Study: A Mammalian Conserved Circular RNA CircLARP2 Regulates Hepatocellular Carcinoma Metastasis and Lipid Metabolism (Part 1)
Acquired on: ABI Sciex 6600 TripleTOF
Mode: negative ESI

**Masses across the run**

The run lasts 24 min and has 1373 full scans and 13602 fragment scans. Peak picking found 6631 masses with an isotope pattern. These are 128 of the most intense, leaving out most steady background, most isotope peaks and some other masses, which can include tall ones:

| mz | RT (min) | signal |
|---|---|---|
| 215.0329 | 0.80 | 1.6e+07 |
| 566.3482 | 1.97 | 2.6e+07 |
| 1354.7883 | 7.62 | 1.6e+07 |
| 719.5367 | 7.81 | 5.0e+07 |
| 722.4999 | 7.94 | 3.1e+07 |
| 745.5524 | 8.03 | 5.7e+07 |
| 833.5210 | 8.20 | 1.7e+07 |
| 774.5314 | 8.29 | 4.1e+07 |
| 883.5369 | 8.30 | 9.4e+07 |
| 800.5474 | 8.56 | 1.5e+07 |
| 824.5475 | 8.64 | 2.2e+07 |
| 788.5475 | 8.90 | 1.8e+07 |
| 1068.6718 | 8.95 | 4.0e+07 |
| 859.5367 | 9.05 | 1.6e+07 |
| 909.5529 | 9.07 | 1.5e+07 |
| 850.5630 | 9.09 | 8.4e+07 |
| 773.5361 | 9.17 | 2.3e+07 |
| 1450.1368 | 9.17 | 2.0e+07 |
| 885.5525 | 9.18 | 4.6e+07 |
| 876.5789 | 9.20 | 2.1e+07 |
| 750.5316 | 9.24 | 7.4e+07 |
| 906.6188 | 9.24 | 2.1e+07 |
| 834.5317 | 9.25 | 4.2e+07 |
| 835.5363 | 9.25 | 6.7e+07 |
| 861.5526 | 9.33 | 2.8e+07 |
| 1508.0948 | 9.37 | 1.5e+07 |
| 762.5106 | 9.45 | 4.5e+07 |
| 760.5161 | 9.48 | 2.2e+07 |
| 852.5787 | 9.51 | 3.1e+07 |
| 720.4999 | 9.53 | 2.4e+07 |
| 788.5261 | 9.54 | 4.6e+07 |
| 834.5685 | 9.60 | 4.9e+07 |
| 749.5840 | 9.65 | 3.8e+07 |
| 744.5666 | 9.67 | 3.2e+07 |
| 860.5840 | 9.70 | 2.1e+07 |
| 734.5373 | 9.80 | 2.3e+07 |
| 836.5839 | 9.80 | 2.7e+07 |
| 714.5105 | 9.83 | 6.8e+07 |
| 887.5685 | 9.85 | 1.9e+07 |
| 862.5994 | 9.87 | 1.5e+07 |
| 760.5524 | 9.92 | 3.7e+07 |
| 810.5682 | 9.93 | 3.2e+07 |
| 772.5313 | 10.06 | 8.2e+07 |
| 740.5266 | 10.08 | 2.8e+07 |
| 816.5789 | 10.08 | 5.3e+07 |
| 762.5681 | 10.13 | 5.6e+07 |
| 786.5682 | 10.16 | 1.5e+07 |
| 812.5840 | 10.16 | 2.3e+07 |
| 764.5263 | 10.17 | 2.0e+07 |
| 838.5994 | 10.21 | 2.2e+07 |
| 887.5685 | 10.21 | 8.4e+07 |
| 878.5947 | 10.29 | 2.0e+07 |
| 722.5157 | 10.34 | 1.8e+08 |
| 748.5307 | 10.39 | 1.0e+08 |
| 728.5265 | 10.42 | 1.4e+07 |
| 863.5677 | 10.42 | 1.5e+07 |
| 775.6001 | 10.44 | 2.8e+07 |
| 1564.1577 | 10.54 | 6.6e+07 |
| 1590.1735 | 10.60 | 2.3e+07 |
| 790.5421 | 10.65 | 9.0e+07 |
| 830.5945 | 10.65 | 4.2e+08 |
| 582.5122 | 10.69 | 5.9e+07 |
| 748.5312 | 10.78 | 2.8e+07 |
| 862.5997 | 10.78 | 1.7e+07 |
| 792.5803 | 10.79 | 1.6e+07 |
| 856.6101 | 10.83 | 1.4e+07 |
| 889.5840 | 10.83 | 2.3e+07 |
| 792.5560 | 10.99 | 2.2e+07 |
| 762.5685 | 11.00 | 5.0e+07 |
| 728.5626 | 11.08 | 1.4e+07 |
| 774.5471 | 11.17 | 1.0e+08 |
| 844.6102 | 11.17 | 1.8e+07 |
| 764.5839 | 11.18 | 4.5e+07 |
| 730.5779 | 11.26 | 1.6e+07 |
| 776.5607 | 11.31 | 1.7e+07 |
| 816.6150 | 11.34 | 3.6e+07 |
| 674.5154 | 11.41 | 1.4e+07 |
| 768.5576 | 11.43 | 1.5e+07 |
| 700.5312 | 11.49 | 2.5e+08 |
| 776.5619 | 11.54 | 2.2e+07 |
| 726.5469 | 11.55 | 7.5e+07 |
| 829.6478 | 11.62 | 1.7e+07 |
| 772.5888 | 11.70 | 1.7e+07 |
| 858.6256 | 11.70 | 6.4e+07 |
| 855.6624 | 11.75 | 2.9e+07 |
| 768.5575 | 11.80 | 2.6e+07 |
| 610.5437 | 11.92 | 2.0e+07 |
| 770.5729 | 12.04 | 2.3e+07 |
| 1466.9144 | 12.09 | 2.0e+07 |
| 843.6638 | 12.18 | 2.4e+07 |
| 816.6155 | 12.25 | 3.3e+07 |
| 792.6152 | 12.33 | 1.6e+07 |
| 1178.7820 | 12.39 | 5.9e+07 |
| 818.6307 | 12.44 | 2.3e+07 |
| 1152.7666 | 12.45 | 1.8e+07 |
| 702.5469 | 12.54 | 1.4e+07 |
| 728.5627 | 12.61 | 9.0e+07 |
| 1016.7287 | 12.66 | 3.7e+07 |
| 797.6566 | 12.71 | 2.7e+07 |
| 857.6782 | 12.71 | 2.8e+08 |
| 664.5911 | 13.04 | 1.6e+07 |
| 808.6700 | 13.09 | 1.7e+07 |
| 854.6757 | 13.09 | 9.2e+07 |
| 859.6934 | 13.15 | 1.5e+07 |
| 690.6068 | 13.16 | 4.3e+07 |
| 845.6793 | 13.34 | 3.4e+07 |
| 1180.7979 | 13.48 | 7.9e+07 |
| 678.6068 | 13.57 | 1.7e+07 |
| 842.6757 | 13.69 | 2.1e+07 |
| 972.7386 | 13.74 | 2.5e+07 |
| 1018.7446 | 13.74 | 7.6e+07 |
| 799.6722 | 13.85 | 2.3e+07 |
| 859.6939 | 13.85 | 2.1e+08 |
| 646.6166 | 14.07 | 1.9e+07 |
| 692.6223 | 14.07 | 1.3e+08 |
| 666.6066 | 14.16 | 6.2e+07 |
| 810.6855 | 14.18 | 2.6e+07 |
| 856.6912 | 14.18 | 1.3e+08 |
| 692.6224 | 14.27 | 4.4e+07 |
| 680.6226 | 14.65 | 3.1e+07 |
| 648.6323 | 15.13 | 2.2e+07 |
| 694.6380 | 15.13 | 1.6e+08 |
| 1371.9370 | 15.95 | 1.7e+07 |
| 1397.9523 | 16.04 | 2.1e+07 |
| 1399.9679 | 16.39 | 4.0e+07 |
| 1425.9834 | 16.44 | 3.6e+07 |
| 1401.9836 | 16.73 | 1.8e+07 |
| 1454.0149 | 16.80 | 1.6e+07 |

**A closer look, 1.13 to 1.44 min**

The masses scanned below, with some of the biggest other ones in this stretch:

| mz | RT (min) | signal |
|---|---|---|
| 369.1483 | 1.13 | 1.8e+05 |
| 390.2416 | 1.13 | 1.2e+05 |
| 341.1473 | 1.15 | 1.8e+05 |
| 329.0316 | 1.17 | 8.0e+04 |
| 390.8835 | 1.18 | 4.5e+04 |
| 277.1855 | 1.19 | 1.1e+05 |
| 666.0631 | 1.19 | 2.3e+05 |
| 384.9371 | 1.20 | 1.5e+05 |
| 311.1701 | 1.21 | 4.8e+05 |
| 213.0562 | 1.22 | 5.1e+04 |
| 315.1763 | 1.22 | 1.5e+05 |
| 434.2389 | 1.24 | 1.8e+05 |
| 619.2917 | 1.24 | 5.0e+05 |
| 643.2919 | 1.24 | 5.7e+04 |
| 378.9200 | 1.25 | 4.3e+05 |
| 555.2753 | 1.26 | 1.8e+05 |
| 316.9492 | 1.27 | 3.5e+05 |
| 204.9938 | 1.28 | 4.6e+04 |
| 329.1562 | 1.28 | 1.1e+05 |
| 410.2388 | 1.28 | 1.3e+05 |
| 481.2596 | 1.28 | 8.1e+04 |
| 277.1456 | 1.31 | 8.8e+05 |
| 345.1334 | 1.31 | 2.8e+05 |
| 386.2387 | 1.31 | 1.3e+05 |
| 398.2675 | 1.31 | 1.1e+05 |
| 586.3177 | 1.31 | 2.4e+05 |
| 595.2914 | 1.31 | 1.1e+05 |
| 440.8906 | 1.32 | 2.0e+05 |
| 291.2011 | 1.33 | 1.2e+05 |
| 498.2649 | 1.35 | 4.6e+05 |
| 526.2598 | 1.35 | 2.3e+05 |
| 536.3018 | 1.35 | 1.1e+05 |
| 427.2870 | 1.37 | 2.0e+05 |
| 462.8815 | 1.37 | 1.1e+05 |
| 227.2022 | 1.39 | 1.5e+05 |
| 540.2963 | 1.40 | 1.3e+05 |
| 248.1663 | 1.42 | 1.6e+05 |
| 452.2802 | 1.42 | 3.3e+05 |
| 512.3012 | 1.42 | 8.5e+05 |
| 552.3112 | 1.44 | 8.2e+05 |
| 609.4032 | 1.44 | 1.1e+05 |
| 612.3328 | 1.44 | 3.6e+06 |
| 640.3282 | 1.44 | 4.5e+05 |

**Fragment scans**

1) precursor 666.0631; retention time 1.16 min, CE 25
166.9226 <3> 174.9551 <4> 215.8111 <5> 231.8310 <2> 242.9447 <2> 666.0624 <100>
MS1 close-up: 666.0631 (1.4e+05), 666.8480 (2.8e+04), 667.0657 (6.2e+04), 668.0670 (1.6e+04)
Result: Reads as inorganic or metal-containing ion. (p = 0.65)

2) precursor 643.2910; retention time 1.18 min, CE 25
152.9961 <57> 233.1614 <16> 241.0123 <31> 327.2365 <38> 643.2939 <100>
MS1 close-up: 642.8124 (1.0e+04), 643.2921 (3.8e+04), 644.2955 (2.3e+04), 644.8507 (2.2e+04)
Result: Likely the lipid LPI 22:6 (C31H49O12P, [M-H]-). (p = 0.86).
Peak formulas, by exact mass:
643.2939: precursor
241.0123: C6H10O8P-
152.9961: C3H6O5P-

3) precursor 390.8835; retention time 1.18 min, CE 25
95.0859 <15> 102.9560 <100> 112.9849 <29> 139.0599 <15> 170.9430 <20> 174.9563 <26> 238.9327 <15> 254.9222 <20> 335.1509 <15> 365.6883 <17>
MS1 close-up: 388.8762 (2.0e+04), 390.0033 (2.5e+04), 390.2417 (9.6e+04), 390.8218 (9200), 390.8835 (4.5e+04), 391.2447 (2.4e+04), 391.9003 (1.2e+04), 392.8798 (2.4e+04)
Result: Reads as inorganic or metal-containing ion. (p = 0.65)

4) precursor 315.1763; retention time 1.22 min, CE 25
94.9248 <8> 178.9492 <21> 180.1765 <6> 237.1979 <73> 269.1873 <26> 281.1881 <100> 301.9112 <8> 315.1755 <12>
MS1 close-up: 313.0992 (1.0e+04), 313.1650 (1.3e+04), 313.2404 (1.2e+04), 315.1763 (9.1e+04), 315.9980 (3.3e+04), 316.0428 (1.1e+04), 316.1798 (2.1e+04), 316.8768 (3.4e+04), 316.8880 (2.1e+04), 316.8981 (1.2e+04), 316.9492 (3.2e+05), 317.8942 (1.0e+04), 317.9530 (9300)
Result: Neutral losses: H2S to 281.1881. Tentative formulas, best first: C15H27N2O3S- 0.16.

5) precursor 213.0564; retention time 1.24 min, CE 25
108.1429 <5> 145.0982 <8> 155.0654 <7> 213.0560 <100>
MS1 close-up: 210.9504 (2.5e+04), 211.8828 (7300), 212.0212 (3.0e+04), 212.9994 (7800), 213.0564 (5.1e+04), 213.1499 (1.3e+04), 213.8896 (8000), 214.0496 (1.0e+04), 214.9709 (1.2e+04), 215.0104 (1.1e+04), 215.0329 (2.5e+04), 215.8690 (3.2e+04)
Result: Ion formula probably C13H9O3-.

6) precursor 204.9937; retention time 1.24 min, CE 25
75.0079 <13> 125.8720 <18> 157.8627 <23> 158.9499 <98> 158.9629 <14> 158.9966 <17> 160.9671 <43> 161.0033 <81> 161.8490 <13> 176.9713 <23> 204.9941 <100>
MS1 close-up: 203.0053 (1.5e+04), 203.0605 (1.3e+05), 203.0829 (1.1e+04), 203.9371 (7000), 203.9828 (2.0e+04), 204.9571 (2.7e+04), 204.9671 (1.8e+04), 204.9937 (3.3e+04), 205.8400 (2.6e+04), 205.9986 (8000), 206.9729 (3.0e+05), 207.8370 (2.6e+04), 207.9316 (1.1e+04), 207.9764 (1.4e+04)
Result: Reads as inorganic or metal-containing ion. (p = 0.80) The spectrum may be mixed.

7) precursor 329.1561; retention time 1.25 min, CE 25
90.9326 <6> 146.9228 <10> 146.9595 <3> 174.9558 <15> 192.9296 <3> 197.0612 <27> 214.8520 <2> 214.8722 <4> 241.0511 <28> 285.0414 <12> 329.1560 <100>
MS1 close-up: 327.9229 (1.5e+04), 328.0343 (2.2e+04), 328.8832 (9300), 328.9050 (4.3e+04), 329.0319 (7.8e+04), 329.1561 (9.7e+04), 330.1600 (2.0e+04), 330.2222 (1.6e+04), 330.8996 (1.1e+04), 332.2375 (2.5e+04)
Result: Ion formula probably C14H30ClO4S-. Another ion of the same compound would help confirm this. The spectrum may be mixed.

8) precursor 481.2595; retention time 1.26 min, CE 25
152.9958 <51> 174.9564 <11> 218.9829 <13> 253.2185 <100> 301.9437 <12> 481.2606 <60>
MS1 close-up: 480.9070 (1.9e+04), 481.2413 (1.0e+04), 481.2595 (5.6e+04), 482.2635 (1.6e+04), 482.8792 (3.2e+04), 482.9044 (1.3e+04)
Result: Ion formula probably C22H42O9P-. (p = 0.53).
Peak formulas, by exact mass:
481.2606: precursor
253.2185: C16H29O2-
152.9958: C3H6O5P-

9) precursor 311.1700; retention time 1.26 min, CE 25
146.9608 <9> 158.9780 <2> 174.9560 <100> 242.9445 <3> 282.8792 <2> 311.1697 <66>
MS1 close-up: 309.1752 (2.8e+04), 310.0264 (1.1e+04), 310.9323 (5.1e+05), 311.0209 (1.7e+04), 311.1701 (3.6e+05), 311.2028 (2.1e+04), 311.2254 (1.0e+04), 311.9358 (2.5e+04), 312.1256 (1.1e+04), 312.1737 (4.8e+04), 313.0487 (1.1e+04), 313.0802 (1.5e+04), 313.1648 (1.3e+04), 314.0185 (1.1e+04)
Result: Ion formula probably C17H27O3S-. The call may need more than this one scan. Some main peaks are unassigned, so the spectrum may be mixed. The spectrum may be mixed.

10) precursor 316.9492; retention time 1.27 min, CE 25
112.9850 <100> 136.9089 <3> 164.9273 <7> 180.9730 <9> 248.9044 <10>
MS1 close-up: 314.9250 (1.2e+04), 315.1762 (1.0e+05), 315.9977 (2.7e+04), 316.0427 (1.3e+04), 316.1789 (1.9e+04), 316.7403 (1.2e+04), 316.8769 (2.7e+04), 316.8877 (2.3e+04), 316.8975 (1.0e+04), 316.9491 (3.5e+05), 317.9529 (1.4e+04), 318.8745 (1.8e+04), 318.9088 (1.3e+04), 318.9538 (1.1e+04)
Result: Reads as inorganic or metal-containing ion. (p = 0.80)

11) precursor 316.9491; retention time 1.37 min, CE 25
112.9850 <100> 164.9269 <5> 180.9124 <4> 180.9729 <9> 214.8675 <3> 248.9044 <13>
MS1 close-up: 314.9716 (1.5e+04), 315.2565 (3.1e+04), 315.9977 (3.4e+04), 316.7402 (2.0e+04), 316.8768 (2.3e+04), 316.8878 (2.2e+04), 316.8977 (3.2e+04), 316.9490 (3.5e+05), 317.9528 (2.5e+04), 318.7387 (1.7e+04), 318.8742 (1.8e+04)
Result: Reads as inorganic or metal-containing ion. (p = 0.80)

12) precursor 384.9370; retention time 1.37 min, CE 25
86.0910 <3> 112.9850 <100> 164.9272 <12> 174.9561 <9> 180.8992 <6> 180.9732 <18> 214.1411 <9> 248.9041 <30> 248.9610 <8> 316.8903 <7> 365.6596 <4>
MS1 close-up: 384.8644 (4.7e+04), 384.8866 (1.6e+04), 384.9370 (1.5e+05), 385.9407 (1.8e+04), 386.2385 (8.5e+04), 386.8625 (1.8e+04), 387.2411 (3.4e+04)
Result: Reads as inorganic or metal-containing ion. (p = 0.80)

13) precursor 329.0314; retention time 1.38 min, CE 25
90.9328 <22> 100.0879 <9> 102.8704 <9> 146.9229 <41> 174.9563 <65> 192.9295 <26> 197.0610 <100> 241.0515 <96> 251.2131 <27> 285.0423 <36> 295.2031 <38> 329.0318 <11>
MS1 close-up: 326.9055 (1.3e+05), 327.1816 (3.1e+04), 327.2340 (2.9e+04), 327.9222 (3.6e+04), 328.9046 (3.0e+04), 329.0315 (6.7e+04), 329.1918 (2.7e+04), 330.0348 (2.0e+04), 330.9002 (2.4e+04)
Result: C16H9O8-; most likely C16H10O8 as [M-H]-. No structure assigned.

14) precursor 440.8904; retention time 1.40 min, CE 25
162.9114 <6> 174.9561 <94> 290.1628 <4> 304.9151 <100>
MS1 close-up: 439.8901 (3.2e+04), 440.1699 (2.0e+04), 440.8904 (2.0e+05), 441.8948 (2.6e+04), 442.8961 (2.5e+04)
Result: Reads as inorganic or metal-containing ion. (p = 0.65)

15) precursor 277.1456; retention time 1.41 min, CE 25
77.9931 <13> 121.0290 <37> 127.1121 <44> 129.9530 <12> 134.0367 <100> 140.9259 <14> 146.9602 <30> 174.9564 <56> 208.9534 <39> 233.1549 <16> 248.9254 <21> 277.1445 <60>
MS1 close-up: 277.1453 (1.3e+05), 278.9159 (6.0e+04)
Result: Tentatively MEHP, CCCCC(CC)COC(=O)c1ccccc1C(=O)O or a related isomer (C16H22O4, [M-H]-).

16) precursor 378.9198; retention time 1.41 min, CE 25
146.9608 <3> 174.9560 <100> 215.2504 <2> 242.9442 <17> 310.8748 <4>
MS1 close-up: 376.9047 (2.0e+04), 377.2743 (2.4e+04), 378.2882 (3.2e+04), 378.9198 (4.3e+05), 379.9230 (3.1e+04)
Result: Reads as inorganic or metal-containing ion. (p = 0.80)

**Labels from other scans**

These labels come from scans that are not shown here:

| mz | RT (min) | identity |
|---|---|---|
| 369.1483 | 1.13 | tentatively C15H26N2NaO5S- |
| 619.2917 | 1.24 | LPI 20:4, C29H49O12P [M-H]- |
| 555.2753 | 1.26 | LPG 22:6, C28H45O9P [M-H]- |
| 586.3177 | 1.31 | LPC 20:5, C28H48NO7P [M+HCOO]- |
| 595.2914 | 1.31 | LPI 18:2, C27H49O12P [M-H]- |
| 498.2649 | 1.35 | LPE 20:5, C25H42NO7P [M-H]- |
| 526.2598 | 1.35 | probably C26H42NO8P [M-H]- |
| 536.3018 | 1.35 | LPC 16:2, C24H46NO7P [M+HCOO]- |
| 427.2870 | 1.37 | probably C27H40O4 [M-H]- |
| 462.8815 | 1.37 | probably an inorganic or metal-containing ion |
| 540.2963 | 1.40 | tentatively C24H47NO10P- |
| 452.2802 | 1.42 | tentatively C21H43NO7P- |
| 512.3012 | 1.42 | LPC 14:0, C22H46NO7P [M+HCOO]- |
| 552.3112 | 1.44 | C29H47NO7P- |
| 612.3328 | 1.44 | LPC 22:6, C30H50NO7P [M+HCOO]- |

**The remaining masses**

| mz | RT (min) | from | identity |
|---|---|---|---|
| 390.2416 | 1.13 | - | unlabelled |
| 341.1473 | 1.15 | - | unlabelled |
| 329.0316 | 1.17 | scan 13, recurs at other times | probably C16H10O8 [M-H]- (perhaps background, or a peak's tail) |
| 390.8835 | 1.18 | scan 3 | probably an inorganic or metal-containing ion |
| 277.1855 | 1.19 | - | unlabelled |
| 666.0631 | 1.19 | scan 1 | probably an inorganic or metal-containing ion |
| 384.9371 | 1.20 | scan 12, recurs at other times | probably an inorganic or metal-containing ion (perhaps background, or a peak's tail) |
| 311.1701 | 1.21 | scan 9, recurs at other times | tentatively C17H27O3S- (the spectrum may be mixed) (perhaps background, or a peak's tail) |
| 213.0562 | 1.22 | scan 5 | tentatively C13H9O3- |
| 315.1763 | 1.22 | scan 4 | unlabelled |
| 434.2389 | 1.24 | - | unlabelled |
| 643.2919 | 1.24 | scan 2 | likely LPI 22:6, C31H49O12P [M-H]- |
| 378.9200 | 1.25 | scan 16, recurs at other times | probably an inorganic or metal-containing ion (perhaps background, or a peak's tail) |
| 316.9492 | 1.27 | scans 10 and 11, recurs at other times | probably an inorganic or metal-containing ion (perhaps background, or a peak's tail) |
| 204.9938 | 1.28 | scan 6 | probably an inorganic or metal-containing ion |
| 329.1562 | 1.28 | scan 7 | tentatively C14H30ClO4S- (the spectrum may be mixed) |
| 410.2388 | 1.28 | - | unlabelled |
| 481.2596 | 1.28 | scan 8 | tentatively C22H42O9P- |
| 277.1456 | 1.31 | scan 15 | tentatively MEHP or an isomer, C16H22O4 [M-H]-, usually a lab contaminant |
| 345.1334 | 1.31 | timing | probably [M-H+HCOONa]- of the molecule that gives 277.1456 (tentatively MEHP or an isomer), usually a lab contaminant |
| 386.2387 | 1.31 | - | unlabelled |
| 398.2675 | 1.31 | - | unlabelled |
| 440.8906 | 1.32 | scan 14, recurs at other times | probably an inorganic or metal-containing ion (perhaps background, or a peak's tail) |
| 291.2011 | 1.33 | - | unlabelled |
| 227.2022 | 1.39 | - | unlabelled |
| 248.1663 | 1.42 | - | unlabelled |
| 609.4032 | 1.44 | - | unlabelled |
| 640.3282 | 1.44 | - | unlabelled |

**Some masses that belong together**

- At 1.31 min, 2 masses probably come from one molecule, tentatively MEHP or an isomer (C16H22O4), usually a lab contaminant: 277.1456 [M-H]- and 345.1334 [M-H+HCOONa]-.